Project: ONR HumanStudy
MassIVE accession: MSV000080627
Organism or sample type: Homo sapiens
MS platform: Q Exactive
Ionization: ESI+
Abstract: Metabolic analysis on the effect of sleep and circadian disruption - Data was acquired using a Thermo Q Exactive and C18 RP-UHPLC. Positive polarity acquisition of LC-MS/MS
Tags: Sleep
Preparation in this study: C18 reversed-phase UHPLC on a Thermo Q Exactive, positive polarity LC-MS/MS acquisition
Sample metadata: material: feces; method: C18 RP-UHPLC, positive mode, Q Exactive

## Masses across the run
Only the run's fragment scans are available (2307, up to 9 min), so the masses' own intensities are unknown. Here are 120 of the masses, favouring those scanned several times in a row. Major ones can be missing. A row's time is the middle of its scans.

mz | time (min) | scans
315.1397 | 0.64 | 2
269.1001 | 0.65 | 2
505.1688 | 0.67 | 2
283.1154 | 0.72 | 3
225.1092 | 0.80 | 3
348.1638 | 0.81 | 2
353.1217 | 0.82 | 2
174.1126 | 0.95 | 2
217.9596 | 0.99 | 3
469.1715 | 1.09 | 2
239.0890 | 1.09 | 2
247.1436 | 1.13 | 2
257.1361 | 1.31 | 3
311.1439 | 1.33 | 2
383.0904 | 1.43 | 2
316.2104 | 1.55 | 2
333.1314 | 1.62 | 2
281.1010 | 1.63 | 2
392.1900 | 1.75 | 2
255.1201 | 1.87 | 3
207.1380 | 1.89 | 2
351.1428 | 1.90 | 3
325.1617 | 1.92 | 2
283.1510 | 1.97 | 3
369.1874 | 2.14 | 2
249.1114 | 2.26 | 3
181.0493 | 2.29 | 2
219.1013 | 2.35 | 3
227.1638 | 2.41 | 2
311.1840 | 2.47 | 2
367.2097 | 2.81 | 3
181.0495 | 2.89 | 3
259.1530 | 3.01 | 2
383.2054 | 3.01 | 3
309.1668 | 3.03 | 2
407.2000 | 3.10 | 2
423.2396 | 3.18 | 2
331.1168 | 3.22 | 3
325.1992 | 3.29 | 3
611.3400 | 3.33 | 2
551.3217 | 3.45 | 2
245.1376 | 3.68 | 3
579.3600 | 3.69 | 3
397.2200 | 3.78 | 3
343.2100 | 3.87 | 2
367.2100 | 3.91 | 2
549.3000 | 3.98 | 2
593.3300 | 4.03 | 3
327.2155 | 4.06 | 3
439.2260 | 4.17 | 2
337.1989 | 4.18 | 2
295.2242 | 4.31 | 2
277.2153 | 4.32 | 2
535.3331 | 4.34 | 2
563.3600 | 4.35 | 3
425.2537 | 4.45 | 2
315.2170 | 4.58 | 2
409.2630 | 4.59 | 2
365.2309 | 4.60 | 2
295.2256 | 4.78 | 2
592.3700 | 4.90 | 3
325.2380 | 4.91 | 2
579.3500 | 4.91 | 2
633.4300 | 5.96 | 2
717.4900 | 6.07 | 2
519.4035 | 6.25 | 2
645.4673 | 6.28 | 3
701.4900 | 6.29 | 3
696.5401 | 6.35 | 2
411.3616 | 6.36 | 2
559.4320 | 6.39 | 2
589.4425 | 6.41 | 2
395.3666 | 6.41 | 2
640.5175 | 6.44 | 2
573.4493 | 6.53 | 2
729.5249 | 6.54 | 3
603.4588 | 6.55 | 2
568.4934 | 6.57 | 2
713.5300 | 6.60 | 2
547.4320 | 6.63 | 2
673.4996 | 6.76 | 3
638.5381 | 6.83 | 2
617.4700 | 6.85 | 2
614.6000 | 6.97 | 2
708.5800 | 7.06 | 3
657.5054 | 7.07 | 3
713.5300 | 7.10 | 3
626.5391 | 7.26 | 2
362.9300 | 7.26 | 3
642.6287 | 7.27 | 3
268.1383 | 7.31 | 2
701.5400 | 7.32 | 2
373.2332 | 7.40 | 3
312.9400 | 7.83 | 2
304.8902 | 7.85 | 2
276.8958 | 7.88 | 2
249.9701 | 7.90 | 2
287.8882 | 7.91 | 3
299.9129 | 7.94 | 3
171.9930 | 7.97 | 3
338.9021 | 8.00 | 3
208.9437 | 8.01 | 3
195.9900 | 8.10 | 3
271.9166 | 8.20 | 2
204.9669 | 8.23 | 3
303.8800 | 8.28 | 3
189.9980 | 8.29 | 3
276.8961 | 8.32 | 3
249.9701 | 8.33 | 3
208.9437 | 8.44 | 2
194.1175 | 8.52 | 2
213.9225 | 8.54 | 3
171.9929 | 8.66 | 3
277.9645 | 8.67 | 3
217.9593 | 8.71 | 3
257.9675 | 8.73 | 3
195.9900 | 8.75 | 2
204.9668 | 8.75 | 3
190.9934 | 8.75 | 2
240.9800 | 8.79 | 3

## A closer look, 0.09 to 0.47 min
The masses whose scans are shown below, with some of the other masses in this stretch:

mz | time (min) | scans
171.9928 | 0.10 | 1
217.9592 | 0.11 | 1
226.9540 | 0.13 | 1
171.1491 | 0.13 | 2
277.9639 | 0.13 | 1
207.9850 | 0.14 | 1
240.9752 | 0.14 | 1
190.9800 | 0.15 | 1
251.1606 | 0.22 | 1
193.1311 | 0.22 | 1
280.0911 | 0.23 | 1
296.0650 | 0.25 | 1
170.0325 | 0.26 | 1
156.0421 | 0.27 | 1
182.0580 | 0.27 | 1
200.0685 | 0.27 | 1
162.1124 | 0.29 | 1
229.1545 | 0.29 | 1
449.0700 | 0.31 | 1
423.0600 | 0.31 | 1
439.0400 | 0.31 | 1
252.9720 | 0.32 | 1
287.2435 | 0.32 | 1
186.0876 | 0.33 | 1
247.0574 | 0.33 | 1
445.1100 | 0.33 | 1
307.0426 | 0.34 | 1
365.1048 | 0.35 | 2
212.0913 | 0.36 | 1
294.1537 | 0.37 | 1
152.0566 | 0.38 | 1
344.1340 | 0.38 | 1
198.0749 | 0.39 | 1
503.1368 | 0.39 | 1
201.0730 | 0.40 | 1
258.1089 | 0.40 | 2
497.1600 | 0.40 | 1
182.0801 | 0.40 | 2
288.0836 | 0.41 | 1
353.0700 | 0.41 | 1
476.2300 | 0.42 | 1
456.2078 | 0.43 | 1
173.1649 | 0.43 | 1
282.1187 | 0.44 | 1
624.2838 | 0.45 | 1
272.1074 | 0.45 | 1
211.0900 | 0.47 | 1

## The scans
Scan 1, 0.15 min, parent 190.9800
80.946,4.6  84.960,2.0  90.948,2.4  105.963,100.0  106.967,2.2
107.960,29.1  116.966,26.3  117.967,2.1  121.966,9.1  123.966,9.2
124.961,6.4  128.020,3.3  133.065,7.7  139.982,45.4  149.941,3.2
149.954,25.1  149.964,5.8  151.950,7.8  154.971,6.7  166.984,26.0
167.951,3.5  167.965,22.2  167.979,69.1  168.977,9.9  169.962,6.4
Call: Likely inorganic or metal-containing ion.

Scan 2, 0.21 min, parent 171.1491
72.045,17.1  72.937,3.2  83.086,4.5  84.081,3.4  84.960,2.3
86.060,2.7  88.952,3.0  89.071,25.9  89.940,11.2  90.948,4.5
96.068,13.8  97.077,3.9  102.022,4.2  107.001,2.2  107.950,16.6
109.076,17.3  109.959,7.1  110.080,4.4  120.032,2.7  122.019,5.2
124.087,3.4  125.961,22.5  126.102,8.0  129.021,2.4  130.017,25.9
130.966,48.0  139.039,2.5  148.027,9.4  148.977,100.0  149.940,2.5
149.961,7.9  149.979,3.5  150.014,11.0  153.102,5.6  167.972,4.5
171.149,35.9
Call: Tentative composition C9H19N2O+. Some main peaks are unassigned, so the spectrum may be mixed.

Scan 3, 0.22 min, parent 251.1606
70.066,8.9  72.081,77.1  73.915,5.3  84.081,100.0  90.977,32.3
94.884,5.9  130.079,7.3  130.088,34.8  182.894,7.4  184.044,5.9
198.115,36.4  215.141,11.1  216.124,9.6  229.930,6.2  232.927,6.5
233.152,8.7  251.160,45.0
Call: Likely formula C10H22N2O5 ([M+H]+, ion C10H23N2O5+). A better scan would help confirm this.
Annotated peaks: 251.160: C10H23N2O5+ (precursor) | 216.124: C10H18NO4+ loss of H2O + NH3 | 84.081: C5H10N+ | 72.081: C4H10N+ | 70.066: C4H8N+

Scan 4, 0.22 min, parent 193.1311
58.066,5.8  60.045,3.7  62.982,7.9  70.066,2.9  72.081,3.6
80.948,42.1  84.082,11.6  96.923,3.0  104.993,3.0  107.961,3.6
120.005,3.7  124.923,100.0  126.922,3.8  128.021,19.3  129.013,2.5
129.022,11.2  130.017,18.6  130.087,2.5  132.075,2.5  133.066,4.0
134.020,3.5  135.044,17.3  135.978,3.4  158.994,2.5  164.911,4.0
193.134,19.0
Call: Composition C9H18N2NaO+; not identified further. This ion alone may not settle the call. Some main peaks are unassigned, so the spectrum may be mixed.

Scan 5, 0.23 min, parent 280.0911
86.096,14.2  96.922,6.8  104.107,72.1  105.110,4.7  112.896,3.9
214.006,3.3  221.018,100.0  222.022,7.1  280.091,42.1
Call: Glycero-3-phosphocholine, C[N+](C)(C)CCOP(=O)([O-])OCC(O)CO; C8H20NO6P, [M+Na]+. No standard was run. Class: Glycerophospholipids.
Annotated peaks: 280.091: C8H20NNaO6P+ (precursor) | 221.018: C5H11NaO6P+ loss of C3H9N | 104.107: C5H14NO+ choline | 86.096: C5H12N+
Structure candidates for C8H20NO6P [M+Na]+, most likely first: Glycero-3-phosphocholine, C[N+](C)(C)CCOP(=O)([O-])OCC(O)CO: 97% | none of these: 3%

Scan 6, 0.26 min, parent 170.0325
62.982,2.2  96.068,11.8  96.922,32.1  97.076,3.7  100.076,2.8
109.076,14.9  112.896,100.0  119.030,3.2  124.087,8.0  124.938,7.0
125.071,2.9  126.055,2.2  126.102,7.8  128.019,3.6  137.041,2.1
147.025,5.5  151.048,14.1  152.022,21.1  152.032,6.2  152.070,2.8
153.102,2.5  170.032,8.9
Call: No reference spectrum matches. No confident formula. Mass differences fit H2O to 152.022.

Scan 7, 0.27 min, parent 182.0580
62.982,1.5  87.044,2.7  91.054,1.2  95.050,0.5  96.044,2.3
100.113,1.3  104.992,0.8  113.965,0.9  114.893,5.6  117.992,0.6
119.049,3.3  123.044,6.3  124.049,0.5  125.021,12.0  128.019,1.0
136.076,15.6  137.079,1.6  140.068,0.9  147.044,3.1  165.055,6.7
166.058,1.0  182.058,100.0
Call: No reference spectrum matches. No confident formula. Low-mass fragments fit 91.054 C7H7+, 87.044 C4H7O2+.

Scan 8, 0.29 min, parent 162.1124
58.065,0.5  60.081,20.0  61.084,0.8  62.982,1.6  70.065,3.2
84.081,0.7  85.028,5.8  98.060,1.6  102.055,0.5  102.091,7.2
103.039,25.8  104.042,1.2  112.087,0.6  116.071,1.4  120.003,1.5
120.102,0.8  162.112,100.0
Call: Composition C7H16NO3+; not identified further.
Annotated peaks: 162.112: C7H16NO3+ (precursor) | 116.071: C5H10NO2+ loss of C2H6O | 103.039: C4H7O3+ loss of C3H9N | 102.091: C5H12NO+ loss of C2H4O2 | 98.060: C5H8NO+ | 85.028: C4H5O2+ | 70.065: C4H8N+ loss of C3H8O3 | 60.081: C3H10N+

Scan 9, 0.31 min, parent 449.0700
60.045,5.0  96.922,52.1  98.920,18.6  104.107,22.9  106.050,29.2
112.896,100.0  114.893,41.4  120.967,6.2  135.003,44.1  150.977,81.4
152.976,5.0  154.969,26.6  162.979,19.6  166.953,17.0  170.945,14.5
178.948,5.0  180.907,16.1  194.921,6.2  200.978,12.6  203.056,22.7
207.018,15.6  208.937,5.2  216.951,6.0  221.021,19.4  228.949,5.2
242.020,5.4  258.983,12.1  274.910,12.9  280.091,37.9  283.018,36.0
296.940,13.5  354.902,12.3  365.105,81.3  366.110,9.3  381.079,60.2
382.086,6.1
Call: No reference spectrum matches. No confident formula. Low-mass fragments fit 106.050 C3H8NO3+, 104.107 C5H14NO+, 60.045 C2H6NO+.

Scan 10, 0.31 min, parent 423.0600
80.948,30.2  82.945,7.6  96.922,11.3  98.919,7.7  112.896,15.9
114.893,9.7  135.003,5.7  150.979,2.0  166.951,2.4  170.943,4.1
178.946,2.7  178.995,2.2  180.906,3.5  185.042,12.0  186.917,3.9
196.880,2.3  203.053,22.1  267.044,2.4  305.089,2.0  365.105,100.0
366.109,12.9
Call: Likely metal adduct ion.

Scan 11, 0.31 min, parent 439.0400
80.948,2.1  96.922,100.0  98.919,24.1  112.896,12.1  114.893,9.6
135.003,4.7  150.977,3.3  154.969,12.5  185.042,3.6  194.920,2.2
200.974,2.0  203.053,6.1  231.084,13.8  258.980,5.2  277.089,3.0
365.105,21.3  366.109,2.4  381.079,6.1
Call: Likely inorganic or metal-containing ion.

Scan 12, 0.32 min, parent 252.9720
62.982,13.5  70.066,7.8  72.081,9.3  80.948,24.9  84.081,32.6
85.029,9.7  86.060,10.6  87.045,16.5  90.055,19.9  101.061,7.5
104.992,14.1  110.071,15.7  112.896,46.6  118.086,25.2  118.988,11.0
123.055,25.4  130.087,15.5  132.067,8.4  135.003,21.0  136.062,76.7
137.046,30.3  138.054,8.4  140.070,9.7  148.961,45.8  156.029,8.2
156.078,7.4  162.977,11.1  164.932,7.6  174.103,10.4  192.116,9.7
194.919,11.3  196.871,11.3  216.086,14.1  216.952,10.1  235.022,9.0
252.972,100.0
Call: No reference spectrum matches. No confident formula. Mass differences fit 2 H2O to 216.952.

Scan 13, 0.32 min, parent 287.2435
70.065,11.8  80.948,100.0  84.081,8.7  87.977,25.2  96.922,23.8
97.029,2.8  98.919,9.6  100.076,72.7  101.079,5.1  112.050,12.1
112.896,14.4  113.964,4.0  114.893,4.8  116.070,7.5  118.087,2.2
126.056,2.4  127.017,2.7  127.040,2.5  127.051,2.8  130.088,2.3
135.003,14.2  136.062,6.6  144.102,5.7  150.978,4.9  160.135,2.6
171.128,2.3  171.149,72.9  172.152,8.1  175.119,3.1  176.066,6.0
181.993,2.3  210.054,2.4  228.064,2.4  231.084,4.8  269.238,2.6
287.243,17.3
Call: Tentative composition C14H31N4O2+.

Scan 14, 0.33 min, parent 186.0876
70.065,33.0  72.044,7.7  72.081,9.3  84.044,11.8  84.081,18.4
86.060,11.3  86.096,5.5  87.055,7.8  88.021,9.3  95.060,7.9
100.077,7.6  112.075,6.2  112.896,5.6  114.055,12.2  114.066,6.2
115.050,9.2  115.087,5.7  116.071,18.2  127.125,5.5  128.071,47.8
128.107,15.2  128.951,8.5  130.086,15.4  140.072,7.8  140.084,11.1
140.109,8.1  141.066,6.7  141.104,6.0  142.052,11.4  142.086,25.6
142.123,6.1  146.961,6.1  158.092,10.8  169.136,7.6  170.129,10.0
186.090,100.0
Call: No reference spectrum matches. Ranked ion formulas (unconfirmed): C7H12N3O3+, score 0.60. If right, neutral C7H11N3O3, [M+H]+. Under C7H12N3O3+: assigned product ions: 158.092 C6H12N3O2+, 141.066 C6H9N2O2+, 130.086 C6H12NO2+, 128.071 C6H10NO2+, 116.071 C5H10NO2+, 115.087 C5H11N2O+, 115.050 C4H7N2O2+, 114.066 C4H8N3O+, 114.055 C5H8NO2+, 112.075 C6H10NO+, 100.077 C5H10NO+, 95.060 C5H7N2+, 87.055 C3H7N2O+, 86.096 C5H12N+, 86.060 C4H8NO+, 84.081 C5H10N+, 84.044 C4H6NO+, 72.081 C4H10N+, 72.044 C3H6NO+, 70.065 C4H8N+. Mass differences fit CO to 158.092, CH3NO to 141.066.

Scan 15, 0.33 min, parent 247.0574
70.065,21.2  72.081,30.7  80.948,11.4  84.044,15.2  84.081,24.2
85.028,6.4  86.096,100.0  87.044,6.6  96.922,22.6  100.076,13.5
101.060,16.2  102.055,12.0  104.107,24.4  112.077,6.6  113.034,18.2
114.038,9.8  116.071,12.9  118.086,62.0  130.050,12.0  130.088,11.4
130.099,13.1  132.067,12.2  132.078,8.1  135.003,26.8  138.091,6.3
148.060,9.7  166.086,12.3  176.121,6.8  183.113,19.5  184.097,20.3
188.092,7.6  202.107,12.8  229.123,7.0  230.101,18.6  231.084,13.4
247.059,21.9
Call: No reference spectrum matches. No confident formula. Low-mass fragments fit 130.050 C5H8NO3+, 118.086 C5H12NO2+, 116.071 C5H10NO2+, 102.055 C4H8NO2+, 87.044 C4H7O2+, 86.096 C5H12N+, 85.028 C4H5O2+, 84.081 C5H10N+, 84.044 C4H6NO+, 72.081 C4H10N+, 70.065 C4H8N+.

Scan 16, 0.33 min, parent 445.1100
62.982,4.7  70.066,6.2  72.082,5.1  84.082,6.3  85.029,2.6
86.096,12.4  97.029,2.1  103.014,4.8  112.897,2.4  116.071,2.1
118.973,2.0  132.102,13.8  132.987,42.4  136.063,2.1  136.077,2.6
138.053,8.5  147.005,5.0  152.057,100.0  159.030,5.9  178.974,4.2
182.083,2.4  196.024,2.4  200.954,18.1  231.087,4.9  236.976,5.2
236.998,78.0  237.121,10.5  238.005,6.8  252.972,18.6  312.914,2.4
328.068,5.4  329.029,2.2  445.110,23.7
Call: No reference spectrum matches. No confident formula. Low-mass fragments fit 86.096 C5H12N+, 84.082 C5H10N+, 72.082 C4H10N+, 70.066 C4H8N+.

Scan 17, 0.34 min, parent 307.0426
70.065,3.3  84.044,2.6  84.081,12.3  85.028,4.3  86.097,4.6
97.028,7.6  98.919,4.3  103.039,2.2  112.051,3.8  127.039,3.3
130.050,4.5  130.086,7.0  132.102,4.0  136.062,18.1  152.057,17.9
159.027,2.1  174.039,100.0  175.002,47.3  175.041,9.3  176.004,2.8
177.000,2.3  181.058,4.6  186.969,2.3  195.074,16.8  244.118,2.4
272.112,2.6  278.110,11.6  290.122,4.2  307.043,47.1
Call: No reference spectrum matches. No confident formula. Mass differences fit C5H8O4 to 175.002. Low-mass fragments fit 84.081 C5H10N+.

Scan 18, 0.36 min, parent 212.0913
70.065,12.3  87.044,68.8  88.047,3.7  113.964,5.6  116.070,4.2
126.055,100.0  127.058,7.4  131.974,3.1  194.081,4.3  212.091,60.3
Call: Likely formula C10H13NO4 ([M+H]+, ion C10H14NO4+).
Annotated peaks: 212.091: C10H14NO4+ (precursor) | 194.081: C10H12NO3+ loss of H2O | 126.055: C6H8NO2+ loss of C4H6O2 | 116.070: C5H10NO2+ loss of C5H4O2 | 87.044: C4H7O2+ | 70.065: C4H8N+
Structure candidates for C10H13NO4 [M+H]+, most likely first: 4-(3-hydroxy-2-methyl-4-oxo-1-pyridinyl)butanoic acid, Cc1c(O)c(=O)ccn1CCCC(=O)O: 12% | 4-[5-hydroxy-2-(hydroxymethyl)pyridin-1-ium-1-yl]butanoate, O=C([O-])CCC[n+]1cc(O)ccc1CO: 4% | none of these: 84%

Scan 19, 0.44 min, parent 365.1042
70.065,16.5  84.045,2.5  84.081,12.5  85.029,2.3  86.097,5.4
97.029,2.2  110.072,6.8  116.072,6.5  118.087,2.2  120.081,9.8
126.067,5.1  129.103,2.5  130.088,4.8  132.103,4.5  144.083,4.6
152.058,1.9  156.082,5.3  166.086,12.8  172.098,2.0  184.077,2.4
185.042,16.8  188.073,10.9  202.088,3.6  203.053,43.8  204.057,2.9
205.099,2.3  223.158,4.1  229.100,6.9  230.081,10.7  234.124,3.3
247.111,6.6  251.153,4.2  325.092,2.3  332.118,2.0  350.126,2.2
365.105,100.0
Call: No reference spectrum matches. No confident formula. Mass differences fit C6H10O5 to 203.053, C6H12O6 to 185.042. Low-mass fragments fit 132.103 C6H14NO2+, 129.103 C6H13N2O+, 120.081 C8H10N+, 118.087 C5H12NO2+, 116.072 C5H10NO2+, 86.097 C5H12N+, 85.029 C4H5O2+, 84.081 C5H10N+, 84.045 C4H6NO+, 70.065 C4H8N+.

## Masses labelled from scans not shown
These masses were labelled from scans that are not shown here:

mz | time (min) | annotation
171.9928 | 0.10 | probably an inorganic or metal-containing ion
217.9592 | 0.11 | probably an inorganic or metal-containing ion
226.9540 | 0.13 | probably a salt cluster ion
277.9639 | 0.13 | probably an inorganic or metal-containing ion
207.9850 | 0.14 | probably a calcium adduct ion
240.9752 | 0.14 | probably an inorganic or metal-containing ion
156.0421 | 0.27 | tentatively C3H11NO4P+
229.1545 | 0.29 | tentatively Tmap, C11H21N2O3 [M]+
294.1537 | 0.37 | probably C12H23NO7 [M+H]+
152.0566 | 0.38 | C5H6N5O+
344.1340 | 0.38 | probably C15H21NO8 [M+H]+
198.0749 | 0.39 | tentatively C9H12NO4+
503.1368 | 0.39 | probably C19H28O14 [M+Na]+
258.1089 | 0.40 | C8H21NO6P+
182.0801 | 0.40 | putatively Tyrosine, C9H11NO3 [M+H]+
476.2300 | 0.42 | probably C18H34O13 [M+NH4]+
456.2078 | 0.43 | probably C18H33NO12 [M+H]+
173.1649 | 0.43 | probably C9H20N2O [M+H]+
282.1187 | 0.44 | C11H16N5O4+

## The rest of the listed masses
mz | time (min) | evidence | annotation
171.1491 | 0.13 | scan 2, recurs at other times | tentatively C9H19N2O+ (the spectrum may be mixed) (perhaps background, or a peak's tail)
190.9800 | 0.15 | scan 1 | probably an inorganic or metal-containing ion
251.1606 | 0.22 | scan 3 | probably C10H22N2O5 [M+H]+
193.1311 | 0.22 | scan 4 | probably C9H18N2NaO+ (the spectrum may be mixed)
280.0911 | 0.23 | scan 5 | Glycero-3-phosphocholine, C8H20NO6P [M+Na]+
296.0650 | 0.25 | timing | probably [M+K]+ of the molecule that gives 280.0911 (Glycero-3-phosphocholine)
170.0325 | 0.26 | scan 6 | not assigned
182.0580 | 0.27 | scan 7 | not assigned
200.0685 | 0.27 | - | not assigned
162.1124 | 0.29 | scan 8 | C7H16NO3+
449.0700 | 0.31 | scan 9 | not assigned
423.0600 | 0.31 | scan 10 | probably a metal adduct ion
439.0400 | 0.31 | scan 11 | probably an inorganic or metal-containing ion
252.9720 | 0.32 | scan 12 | not assigned
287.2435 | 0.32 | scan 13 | tentatively C14H31N4O2+
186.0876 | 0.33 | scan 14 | not assigned
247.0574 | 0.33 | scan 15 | not assigned
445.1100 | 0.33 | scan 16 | not assigned
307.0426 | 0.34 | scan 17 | not assigned
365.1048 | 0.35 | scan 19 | not assigned
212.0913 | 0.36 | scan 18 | probably C10H13NO4 [M+H]+
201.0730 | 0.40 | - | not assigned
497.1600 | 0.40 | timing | probably [M+K]+ of the molecule that gives 476.2300 (C18H34O13)
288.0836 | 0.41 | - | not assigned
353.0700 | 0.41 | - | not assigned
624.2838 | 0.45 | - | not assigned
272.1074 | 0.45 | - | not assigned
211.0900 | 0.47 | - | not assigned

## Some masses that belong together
- At 0.23 min, 2 masses probably come from one molecule, Glycero-3-phosphocholine (C8H20NO6P): 280.0911 [M+Na]+ and 296.0650 [M+K]+.
- At 0.42 min, 2 masses probably come from one molecule, C18H34O13: 476.2300 [M+NH4]+ and 497.1600 [M+K]+.